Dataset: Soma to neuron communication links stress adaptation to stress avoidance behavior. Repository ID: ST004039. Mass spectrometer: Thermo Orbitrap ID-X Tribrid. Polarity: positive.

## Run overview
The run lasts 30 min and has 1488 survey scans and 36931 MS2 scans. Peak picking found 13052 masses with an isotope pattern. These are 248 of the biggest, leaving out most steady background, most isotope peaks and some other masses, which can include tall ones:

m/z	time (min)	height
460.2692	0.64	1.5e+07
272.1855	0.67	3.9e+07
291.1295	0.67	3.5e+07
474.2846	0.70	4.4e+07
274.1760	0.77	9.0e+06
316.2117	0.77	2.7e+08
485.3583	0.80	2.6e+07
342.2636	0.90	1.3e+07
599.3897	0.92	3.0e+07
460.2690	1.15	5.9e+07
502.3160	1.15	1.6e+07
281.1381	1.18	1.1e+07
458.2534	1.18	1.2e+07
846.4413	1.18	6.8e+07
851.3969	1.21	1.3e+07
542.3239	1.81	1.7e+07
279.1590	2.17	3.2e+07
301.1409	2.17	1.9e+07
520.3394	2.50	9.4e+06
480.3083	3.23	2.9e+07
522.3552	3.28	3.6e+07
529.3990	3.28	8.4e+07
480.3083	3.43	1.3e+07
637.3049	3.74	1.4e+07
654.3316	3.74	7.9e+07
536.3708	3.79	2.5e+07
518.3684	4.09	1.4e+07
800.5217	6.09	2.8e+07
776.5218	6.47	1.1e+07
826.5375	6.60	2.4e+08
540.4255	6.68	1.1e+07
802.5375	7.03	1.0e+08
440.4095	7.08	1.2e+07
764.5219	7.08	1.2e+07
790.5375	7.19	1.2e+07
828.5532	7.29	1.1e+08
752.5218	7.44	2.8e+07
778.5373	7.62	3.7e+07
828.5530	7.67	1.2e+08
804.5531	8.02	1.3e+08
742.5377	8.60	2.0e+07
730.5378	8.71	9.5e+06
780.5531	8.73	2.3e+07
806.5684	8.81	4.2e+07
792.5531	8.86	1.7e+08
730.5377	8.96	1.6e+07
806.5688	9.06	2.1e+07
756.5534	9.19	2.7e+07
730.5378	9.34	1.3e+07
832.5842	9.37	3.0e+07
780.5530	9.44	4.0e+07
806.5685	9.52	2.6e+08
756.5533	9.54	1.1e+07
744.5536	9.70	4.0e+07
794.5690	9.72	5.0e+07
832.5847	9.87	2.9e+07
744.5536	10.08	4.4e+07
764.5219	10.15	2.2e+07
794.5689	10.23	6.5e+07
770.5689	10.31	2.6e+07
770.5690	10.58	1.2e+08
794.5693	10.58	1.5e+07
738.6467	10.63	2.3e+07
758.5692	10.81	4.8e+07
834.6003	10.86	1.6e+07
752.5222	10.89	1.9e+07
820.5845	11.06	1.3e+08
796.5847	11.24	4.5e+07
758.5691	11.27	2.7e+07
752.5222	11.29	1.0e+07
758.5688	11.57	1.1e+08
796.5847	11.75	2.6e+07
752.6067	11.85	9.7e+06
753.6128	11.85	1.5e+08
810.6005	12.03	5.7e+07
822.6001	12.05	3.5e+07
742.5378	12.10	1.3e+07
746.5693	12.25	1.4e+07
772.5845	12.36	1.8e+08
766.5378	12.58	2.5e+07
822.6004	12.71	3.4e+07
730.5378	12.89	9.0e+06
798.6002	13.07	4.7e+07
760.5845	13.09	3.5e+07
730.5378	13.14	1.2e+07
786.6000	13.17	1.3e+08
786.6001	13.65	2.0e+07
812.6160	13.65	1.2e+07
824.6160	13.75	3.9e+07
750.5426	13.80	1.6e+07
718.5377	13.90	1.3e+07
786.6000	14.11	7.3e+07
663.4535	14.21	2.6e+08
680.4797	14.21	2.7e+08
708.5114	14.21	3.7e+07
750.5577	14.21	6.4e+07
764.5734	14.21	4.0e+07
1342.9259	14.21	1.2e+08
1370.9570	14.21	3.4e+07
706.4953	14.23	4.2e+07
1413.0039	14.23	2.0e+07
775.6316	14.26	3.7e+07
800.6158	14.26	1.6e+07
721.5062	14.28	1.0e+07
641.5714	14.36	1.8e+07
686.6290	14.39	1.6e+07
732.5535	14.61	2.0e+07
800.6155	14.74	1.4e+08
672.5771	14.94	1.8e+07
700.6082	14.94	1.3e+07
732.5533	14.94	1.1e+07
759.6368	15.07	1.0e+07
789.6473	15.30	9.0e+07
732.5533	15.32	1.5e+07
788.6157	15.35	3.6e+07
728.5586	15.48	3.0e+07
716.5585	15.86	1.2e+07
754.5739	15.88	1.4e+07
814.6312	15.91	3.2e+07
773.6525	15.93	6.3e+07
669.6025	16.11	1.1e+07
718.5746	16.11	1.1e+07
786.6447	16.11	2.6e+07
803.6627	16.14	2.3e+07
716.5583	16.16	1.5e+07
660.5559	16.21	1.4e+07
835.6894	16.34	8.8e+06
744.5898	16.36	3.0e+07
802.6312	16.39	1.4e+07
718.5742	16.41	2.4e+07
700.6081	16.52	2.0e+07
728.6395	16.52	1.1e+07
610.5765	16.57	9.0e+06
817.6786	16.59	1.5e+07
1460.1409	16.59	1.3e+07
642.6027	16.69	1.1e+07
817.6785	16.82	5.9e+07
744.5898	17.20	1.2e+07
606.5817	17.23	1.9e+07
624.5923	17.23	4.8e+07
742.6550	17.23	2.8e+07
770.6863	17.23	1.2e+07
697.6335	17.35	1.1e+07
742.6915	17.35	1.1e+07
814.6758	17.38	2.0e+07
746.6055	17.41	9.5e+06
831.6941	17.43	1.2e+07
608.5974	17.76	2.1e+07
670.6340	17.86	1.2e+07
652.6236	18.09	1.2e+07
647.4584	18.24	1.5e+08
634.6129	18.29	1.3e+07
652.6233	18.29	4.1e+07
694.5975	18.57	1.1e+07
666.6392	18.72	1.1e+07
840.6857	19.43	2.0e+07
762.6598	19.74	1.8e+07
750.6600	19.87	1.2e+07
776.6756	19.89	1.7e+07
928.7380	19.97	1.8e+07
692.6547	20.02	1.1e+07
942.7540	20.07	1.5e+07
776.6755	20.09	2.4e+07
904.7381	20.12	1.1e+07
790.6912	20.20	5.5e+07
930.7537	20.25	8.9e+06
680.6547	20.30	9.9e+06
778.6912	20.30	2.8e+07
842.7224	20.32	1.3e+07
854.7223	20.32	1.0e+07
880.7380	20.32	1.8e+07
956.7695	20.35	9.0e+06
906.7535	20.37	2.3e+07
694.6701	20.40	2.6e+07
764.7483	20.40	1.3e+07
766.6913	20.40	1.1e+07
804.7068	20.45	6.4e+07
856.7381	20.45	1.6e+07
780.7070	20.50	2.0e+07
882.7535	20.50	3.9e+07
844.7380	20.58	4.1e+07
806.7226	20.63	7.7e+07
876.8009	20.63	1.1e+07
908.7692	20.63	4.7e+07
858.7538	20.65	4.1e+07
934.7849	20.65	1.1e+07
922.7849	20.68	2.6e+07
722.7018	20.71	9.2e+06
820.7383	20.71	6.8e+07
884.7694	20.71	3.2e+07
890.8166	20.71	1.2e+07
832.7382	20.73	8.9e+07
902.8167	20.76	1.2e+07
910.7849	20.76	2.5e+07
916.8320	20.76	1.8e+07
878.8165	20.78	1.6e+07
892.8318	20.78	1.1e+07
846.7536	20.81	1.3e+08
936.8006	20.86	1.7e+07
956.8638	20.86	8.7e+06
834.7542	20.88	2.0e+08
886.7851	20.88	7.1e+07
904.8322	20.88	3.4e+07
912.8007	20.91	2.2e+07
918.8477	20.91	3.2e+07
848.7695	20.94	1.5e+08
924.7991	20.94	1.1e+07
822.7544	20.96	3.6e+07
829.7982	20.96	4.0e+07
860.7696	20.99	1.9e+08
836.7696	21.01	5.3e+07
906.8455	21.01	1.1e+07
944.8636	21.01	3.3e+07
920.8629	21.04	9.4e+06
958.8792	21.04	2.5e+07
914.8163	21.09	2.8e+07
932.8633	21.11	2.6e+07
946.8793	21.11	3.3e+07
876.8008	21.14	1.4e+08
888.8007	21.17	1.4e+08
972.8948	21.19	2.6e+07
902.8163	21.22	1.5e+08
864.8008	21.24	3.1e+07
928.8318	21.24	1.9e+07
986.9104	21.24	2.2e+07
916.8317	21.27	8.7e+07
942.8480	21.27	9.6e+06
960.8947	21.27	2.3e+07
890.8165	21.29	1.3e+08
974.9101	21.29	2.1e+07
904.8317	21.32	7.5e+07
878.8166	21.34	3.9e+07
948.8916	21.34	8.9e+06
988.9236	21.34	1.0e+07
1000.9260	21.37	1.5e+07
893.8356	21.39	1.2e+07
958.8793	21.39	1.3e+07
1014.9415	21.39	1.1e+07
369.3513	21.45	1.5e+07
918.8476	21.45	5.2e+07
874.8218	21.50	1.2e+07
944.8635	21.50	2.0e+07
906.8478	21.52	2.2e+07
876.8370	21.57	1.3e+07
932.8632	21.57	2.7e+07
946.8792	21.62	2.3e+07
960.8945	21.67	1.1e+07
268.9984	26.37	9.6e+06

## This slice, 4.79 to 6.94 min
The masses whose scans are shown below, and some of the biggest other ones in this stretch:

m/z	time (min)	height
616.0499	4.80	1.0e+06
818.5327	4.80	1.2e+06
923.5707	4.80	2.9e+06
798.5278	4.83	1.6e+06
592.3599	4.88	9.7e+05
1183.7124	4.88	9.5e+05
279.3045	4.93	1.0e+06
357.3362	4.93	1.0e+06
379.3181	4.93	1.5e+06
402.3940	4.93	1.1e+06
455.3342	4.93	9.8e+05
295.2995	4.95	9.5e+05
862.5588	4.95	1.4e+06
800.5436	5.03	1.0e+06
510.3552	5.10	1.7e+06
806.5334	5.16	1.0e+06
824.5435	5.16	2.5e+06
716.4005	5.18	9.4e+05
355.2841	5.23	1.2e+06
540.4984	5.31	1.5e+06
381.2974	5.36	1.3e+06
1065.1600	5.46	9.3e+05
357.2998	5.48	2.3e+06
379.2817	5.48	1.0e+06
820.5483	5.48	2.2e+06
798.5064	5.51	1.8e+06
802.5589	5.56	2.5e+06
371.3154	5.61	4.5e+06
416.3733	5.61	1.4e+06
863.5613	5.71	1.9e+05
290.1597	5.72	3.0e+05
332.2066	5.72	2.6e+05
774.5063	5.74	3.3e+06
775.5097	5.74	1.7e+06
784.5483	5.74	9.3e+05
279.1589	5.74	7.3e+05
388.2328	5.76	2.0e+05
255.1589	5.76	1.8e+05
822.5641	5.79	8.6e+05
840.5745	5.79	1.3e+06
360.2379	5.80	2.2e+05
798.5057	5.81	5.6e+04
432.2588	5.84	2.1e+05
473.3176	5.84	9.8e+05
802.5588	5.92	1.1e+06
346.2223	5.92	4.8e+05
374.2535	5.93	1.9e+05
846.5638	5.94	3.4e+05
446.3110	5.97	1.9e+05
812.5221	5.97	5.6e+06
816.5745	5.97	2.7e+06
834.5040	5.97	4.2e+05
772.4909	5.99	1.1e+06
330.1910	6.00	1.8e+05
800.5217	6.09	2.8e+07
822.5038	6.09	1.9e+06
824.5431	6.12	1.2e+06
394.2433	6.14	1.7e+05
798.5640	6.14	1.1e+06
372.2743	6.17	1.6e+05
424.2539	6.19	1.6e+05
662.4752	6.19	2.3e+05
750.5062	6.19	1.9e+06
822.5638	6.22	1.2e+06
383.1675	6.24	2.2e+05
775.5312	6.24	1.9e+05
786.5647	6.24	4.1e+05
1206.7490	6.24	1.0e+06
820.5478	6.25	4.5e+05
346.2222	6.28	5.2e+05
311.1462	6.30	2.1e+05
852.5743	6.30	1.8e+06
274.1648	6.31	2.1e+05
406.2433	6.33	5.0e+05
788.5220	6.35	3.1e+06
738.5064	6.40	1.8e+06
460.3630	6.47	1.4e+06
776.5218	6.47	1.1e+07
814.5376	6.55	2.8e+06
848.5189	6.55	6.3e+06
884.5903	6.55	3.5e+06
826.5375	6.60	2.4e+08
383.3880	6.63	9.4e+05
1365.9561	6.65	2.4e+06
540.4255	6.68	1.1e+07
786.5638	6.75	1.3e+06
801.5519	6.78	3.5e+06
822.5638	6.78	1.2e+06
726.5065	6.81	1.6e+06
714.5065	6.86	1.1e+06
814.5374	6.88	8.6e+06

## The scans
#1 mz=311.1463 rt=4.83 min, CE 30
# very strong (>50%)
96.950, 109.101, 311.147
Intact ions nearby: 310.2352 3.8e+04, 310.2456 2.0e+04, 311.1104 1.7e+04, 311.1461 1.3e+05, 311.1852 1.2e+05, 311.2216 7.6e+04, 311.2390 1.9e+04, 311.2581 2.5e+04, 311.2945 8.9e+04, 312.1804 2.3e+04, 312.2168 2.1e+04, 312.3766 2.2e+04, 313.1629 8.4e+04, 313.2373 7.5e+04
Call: The ion is C14H24NaO6+. This ion alone may not settle the call. (p = 0.93)

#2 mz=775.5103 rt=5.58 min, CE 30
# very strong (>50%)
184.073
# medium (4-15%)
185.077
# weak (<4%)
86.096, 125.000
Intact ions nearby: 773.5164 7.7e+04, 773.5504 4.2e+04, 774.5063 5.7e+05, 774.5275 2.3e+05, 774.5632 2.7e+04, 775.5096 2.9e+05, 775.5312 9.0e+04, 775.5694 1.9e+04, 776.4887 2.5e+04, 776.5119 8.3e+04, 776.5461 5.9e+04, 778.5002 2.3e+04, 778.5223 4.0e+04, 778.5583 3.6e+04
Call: Tentative composition C44H73NO8P+. (p = 0.82) Likely class: Glycerophospholipids. What was isolated is the M+1 isotope of that ion.

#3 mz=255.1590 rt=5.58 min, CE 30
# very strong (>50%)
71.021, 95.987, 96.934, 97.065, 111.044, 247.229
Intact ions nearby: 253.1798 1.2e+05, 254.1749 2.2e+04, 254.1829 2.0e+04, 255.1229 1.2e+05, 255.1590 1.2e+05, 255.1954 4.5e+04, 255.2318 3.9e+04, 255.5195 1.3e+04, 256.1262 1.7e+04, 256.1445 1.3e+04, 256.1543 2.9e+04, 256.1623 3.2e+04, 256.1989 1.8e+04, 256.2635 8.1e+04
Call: Tentative composition C14H23O4+. This scan alone may not settle the call. Much of the strong signal is not assigned to this ion. The spectrum may be mixed.

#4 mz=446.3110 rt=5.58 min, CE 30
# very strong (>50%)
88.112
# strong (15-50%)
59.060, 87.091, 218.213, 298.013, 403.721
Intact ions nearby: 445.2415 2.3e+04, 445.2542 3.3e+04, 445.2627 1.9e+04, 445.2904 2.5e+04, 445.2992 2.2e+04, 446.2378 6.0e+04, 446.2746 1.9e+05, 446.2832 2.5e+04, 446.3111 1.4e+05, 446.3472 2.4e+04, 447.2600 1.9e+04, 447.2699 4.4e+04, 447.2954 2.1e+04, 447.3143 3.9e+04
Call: Small ions: 88.112 C5H14N+, 59.060 C2H7N2+. The spectrum may be mixed.

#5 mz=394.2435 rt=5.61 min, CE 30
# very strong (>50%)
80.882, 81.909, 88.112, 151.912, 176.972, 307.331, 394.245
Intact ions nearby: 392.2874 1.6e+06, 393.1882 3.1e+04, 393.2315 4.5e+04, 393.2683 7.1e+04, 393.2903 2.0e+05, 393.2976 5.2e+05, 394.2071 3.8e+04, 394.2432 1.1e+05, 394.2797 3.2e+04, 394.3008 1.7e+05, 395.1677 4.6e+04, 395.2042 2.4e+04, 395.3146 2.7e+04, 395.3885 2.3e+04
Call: Tentative composition C18H36NO8+. This ion alone may not settle the call. The spectrum may be mixed.

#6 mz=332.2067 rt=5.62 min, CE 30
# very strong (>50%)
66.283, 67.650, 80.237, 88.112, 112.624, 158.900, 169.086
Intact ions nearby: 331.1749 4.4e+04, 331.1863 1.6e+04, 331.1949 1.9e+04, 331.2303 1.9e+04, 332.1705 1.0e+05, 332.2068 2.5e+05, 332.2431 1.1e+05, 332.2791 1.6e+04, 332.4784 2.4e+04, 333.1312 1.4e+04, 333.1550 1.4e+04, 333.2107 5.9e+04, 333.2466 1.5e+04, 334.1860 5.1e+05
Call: Tentative composition C16H30NO6+. This scan alone may not settle the call. Much of the strong signal is not assigned to this ion. The spectrum may be mixed.

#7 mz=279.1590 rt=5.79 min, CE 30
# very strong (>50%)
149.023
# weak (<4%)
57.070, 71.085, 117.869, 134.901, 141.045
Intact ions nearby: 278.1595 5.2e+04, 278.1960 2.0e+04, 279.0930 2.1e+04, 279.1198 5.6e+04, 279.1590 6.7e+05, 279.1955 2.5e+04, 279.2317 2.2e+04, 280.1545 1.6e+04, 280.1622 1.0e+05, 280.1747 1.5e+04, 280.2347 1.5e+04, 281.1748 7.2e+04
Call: Tentatively MEHP, CCCCC(CC)COC(=O)c1ccccc1C(=O)O (C16H22O4, [M+H]+). (p = 0.53). Likely class: Benzene and substituted derivatives.
Ranked candidates for C16H22O4 [M+H]+: MEHP, CCCCC(CC)COC(=O)c1ccccc1C(=O)O 0.53; Dibutyl phthalate, CCCCOC(=O)c1ccccc1C(=O)OCCCC 0.08; Octyl hydrogen phthalate, CCCCCCCCOC(=O)c1ccccc1C(=O)O 0.06; Diisobutyl phthalate, CC(C)COC(=O)c1ccccc1C(=O)OCC(C)C 0.04; something else 0.29

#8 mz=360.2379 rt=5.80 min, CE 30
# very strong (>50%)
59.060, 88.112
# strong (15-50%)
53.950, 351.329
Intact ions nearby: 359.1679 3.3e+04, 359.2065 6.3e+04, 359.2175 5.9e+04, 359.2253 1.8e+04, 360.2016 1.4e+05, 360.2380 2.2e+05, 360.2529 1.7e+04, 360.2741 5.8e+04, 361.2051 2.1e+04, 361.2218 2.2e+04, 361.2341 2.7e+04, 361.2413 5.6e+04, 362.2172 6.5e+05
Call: Tentative composition C18H34NO6+. This scan alone may not settle the call. Much of the strong signal is not assigned to this ion. The spectrum may be mixed.

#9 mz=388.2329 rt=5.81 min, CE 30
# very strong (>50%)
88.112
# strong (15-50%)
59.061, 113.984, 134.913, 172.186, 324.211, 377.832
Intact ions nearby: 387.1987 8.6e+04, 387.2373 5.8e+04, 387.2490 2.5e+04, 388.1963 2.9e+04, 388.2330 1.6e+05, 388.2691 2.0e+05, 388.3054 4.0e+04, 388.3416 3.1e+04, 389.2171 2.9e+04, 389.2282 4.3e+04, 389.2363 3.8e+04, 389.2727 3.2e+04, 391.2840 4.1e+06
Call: Tentative composition C19H34NO7+. This scan alone may not settle the call. (p = 0.85) The spectrum may be mixed.

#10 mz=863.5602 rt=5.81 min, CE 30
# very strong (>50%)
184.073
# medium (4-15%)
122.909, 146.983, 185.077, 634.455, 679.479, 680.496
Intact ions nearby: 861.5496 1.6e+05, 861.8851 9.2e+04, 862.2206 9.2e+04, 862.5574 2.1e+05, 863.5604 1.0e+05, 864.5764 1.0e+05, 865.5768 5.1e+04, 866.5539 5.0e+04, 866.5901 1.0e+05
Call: Tentative composition C48H81NO10P+. What was isolated is the M+1 isotope of that ion. (p = 0.73)

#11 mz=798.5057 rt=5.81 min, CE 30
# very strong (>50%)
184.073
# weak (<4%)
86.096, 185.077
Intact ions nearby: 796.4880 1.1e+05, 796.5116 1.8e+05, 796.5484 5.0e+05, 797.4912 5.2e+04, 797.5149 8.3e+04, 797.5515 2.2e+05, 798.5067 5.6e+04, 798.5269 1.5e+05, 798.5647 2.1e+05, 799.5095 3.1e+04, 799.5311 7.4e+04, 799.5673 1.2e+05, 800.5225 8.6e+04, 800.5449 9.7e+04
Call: Tentative composition C46H73NO8P+. (p = 0.61) The spectrum may be mixed.

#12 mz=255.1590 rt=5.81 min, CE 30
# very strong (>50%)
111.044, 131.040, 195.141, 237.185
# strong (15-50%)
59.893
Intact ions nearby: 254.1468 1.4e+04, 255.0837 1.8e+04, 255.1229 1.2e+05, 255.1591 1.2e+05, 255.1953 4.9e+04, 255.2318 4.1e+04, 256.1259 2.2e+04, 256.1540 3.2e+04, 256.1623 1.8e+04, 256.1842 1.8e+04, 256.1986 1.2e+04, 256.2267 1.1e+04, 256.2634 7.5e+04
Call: Tentative composition C14H23O4+. This scan alone may not settle the call. Much of the strong signal is not assigned to this ion. The spectrum may be mixed.

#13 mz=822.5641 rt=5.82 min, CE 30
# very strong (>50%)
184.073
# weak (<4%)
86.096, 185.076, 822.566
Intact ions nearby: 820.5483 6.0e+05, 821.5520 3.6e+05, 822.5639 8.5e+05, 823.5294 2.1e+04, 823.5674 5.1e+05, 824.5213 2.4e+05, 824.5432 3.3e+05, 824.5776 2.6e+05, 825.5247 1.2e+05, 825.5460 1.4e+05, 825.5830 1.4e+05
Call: C46H81NO9P+; most likely C46H80NO9P as [M+H]+. No structure assigned. (p = 0.89) Likely class: Glycerophospholipids.

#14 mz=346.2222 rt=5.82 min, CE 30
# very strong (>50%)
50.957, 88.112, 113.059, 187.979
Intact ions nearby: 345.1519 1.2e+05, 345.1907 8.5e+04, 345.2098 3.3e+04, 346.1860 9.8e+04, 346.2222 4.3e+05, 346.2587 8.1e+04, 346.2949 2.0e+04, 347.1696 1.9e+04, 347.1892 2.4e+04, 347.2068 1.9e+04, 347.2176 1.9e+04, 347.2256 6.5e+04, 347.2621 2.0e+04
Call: Tentative composition C17H32NO6+. This scan alone may not settle the call. (p = 0.89).
Ranked candidates for C17H28O6 [M+NH4]+: C=CC(=O)OCCCOCC(C)(C)COCCCOC(=O)C=C 0.15; something else 0.85

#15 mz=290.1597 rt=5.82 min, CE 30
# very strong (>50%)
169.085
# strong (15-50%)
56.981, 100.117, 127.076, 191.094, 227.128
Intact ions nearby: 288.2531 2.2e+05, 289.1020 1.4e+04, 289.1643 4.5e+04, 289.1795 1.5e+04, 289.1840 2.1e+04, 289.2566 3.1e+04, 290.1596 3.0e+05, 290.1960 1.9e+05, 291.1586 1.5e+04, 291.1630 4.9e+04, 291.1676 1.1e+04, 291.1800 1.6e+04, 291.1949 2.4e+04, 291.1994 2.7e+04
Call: C13H24NO6+; most likely C13H20O6 as [M+NH4]+. No structure assigned. (p = 0.90)

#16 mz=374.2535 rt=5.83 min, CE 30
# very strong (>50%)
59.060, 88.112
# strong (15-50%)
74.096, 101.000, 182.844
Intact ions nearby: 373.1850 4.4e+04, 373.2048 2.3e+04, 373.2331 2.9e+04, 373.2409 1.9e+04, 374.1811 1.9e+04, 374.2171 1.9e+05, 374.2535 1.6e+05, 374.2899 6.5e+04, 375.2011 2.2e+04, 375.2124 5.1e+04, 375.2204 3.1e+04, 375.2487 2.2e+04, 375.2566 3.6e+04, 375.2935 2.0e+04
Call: Tentative composition C19H36NO6+. This scan alone may not settle the call. (p = 0.84) The spectrum may be mixed.

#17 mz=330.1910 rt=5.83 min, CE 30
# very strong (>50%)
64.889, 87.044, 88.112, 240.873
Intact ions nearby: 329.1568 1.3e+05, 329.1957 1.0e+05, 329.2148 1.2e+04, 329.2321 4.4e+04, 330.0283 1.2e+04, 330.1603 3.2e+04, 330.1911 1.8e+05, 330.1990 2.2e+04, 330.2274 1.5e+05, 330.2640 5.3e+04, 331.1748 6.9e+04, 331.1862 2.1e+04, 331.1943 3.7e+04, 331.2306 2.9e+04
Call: Tentative composition C16H28NO6+. (p = 0.87) The spectrum may be mixed.

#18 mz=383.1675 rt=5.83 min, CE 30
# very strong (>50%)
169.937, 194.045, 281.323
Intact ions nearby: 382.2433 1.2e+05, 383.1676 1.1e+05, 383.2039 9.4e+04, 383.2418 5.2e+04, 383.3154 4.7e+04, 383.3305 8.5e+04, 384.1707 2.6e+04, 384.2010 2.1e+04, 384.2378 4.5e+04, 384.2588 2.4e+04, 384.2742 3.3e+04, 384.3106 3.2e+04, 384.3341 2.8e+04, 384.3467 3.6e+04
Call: Tentative composition C17H28NaO8+. This ion alone may not settle the call. The spectrum may be mixed.

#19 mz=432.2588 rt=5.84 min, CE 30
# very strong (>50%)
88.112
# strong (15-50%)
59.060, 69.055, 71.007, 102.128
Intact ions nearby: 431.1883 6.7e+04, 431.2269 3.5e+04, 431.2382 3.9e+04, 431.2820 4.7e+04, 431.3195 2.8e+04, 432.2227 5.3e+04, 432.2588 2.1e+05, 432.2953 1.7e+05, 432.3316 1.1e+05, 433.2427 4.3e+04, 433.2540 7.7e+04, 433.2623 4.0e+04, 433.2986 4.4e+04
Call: Small ions: 88.112 C5H14N+, 59.060 C2H7N2+. The spectrum may be mixed.

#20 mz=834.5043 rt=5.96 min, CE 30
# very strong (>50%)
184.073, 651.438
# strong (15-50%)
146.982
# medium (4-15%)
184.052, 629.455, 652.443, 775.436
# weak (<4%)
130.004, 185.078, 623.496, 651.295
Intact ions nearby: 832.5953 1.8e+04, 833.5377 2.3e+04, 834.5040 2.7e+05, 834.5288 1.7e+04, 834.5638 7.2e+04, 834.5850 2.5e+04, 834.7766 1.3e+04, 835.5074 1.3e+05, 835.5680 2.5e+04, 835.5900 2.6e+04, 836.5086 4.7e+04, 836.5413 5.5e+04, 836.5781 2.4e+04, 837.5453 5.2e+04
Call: The ion is C47H74NNaO8P+. (p = 0.93) Likely class: Glycerophospholipids.

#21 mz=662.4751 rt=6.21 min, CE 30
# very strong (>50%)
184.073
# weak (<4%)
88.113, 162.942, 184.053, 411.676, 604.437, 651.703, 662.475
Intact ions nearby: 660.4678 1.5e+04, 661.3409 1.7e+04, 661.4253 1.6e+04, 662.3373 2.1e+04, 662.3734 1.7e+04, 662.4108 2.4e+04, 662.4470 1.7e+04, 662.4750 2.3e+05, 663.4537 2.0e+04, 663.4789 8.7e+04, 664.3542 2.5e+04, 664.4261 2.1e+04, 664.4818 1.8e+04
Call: Fragments are those of a phosphatidylcholine. Mass fits PC 27:1, C35H68NO8P, as [M+H]+. Sum composition; the individual chains are not resolved.

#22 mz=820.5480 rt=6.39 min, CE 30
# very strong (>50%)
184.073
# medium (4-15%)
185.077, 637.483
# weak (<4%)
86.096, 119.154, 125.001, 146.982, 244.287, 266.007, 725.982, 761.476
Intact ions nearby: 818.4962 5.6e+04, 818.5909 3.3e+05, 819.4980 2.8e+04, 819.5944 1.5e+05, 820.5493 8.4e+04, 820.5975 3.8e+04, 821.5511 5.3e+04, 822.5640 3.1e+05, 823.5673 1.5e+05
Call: Probably PC 38:7;O, C46H78NO9P, as [M+H]+. (p = 0.87)

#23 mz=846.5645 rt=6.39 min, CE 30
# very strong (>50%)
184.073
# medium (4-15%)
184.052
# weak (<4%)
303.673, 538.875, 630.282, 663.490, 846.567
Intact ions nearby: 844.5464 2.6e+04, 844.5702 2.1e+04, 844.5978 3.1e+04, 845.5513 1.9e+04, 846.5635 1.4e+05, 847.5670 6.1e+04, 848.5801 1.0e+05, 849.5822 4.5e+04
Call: Tentatively the lipid PC 40:8;O (C48H80NO9P, [M+H]+). (p = 0.65)

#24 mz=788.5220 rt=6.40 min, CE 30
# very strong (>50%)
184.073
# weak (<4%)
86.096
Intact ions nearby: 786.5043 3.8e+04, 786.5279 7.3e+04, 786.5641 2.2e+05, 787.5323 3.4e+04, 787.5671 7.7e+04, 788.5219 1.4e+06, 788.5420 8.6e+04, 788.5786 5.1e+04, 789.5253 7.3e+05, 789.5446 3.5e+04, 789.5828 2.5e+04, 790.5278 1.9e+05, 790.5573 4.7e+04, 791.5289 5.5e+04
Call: Tentative composition C45H75NO8P+.

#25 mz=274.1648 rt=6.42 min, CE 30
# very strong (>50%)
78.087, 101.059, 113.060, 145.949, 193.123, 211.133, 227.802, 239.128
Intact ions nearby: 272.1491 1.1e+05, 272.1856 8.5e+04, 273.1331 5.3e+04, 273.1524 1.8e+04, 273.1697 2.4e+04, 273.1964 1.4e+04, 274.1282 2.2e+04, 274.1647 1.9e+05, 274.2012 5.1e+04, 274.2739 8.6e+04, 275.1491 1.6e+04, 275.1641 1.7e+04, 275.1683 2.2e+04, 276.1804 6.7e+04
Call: Mass differences fit H2O + NH3 to 239.128. C13H24NO5+; most likely C13H20O5 as [M+NH4]+. No structure assigned. (p = 0.90)

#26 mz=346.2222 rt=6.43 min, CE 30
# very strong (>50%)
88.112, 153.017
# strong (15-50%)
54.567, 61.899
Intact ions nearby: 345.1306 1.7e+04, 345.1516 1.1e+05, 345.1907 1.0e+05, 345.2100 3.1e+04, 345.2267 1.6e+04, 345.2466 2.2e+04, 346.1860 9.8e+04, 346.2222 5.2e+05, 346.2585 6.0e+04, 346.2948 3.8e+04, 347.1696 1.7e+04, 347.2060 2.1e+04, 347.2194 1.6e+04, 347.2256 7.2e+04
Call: Tentative composition C17H32NO6+. This scan alone may not settle the call. Much of the strong signal is not assigned to this ion.

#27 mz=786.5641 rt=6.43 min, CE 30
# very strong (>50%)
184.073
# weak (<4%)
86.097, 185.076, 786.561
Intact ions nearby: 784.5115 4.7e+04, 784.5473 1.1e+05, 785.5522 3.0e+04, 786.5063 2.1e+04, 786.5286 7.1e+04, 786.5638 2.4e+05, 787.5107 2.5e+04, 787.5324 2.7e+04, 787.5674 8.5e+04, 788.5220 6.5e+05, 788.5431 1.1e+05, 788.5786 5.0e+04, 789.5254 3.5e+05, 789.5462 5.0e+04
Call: Tentative composition C43H81NO9P+.

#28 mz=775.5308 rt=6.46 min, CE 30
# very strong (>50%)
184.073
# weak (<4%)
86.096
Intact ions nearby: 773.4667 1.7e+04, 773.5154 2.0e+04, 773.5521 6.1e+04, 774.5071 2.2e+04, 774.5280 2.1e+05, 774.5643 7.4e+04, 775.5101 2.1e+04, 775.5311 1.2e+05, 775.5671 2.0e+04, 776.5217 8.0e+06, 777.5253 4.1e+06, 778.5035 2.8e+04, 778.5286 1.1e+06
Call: Tentatively the lipid PS 35:2 (C41H76NO10P, [M+H]+). What was isolated is the M+1 isotope of that ion. (p = 0.66)

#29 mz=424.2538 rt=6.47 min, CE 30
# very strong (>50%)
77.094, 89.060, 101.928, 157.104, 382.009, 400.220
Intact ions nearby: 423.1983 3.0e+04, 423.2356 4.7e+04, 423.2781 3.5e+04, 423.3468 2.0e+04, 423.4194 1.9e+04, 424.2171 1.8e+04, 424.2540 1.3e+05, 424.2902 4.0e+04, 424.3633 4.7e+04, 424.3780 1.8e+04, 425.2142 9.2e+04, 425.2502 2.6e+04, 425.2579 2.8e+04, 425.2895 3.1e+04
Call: Tentative composition C19H38NO9+. This ion alone may not settle the call. Much of the strong signal is not assigned to this ion.

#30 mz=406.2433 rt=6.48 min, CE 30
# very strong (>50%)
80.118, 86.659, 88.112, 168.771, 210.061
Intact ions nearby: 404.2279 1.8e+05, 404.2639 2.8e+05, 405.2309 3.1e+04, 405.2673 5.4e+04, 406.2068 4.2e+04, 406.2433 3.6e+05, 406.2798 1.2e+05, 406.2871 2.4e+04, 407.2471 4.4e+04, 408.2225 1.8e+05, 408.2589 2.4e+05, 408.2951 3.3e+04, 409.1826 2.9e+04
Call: Tentative composition C19H36NO8+. This scan alone may not settle the call. Much of the strong signal is not assigned to this ion.

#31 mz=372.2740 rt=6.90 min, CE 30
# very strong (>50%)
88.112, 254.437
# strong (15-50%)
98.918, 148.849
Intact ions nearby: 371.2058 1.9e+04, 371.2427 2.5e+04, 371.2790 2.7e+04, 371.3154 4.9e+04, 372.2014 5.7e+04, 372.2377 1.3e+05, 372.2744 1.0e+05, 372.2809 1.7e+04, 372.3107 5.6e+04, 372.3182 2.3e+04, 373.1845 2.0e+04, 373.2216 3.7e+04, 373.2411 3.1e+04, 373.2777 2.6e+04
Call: The ion is C20H38NO5+. This scan alone may not settle the call. Much of the strong signal is not assigned to this ion. The spectrum may be mixed.

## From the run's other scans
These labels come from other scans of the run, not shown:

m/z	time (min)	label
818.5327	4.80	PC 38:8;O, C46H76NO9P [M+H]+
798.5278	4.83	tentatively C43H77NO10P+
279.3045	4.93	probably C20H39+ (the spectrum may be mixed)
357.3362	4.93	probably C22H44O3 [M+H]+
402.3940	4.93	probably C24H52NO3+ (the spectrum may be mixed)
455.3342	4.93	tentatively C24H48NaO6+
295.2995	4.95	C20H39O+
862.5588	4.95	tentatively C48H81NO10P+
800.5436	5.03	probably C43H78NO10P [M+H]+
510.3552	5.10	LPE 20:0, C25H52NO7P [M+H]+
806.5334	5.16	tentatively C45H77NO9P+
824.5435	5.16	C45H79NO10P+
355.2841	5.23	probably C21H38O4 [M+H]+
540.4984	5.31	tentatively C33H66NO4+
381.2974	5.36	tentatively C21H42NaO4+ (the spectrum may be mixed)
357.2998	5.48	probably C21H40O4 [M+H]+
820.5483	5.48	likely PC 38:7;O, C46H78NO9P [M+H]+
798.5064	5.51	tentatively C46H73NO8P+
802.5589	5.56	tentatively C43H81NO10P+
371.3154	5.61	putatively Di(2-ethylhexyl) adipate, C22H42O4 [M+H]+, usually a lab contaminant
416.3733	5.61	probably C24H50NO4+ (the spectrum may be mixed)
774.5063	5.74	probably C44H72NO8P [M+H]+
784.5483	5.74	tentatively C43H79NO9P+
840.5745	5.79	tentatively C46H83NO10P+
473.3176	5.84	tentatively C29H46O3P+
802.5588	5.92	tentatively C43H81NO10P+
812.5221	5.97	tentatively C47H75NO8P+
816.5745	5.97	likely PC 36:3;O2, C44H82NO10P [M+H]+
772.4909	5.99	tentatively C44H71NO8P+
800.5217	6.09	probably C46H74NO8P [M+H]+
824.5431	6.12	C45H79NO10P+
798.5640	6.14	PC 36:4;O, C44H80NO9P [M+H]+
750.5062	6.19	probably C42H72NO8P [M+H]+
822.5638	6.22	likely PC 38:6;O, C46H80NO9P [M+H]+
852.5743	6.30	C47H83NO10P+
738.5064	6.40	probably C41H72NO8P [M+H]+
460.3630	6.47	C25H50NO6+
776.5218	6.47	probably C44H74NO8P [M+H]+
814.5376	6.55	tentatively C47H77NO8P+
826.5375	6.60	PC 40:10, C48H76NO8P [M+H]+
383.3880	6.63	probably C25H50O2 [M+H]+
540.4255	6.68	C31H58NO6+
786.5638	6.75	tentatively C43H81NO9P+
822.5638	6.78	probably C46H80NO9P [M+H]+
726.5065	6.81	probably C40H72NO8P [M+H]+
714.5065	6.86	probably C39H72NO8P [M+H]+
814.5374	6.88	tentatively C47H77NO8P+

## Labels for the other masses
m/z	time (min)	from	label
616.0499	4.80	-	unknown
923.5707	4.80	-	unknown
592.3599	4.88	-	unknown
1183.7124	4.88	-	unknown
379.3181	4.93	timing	probably [M+Na]+ of the molecule that gives 357.3362 (C22H44O3)
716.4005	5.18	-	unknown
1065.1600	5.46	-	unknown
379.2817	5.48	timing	probably [M+Na]+ of the molecule that gives 357.2998 (C21H40O4)
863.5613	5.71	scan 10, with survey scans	probably an isotope peak of 862.5579
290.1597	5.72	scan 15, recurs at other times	probably C13H20O6 [M+NH4]+ (perhaps background, or a peak's tail)
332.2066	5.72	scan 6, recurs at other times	tentatively C16H30NO6+ (the spectrum may be mixed) (perhaps background, or a peak's tail)
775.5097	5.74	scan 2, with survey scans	probably an isotope peak of 774.5063
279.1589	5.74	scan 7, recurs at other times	tentatively MEHP, C16H22O4 [M+H]+, usually a lab contaminant (perhaps background, or a peak's tail)
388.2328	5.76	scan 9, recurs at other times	tentatively C19H34NO7+ (the spectrum may be mixed) (perhaps background, or a peak's tail)
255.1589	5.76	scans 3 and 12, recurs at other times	tentatively C14H23O4+ (the spectrum may be mixed) (perhaps background, or a peak's tail)
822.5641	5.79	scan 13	probably C46H80NO9P [M+H]+
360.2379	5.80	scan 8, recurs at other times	tentatively C18H34NO6+ (the spectrum may be mixed) (perhaps background, or a peak's tail)
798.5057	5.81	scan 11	tentatively C46H73NO8P+ (the spectrum may be mixed)
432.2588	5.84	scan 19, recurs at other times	unknown (perhaps background, or a peak's tail)
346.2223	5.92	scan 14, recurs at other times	tentatively C17H32NO6+ (perhaps background, or a peak's tail)
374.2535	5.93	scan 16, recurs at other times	tentatively C19H36NO6+ (the spectrum may be mixed) (perhaps background, or a peak's tail)
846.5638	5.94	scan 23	tentatively PC 40:8;O, C48H80NO9P [M+H]+
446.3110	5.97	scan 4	unknown
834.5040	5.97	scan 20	C47H74NNaO8P+
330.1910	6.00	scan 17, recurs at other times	tentatively C16H28NO6+ (the spectrum may be mixed) (perhaps background, or a peak's tail)
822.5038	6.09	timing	probably [M+Na]+ of the molecule that gives 800.5217 (C46H74NO8P)
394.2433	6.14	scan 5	tentatively C18H36NO8+ (the spectrum may be mixed)
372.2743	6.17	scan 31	probably C20H38NO5+ (the spectrum may be mixed)
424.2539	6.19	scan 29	tentatively C19H38NO9+ (the spectrum may be mixed)
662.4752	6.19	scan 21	PC 27:1, C35H68NO8P [M+H]+
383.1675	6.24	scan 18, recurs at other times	tentatively C17H28NaO8+ (the spectrum may be mixed) (perhaps background, or a peak's tail)
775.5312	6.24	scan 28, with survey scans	probably an isotope peak of 774.5275
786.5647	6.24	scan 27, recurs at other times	tentatively C43H81NO9P+ (perhaps background, or a peak's tail)
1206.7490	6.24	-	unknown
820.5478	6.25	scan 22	likely PC 38:7;O, C46H78NO9P [M+H]+
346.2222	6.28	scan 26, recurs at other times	tentatively C17H32NO6+ (the spectrum may be mixed) (perhaps background, or a peak's tail)
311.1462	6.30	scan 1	probably C14H24NaO6+
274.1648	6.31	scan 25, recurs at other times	probably C13H20O5 [M+NH4]+ (perhaps background, or a peak's tail)
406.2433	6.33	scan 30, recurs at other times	tentatively C19H36NO8+ (the spectrum may be mixed) (perhaps background, or a peak's tail)
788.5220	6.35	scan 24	tentatively C45H75NO8P+
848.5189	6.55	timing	probably [M+Na]+ of the molecule that gives 826.5375 (PC 40:10)
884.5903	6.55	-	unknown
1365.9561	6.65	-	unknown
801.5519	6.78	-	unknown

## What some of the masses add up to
- At 4.93 min, 2 masses probably come from one molecule, C22H44O3: 357.3362 [M+H]+ and 379.3181 [M+Na]+.
- At 5.48 min, 2 masses probably come from one molecule, C21H40O4: 357.2998 [M+H]+ and 379.2817 [M+Na]+.
- At 6.09 min, 2 masses probably come from one molecule, C46H74NO8P: 800.5217 [M+H]+ and 822.5038 [M+Na]+.
- At 6.60 min, 2 masses probably come from one molecule, PC 40:10 (C48H76NO8P): 826.5375 [M+H]+ and 848.5189 [M+Na]+.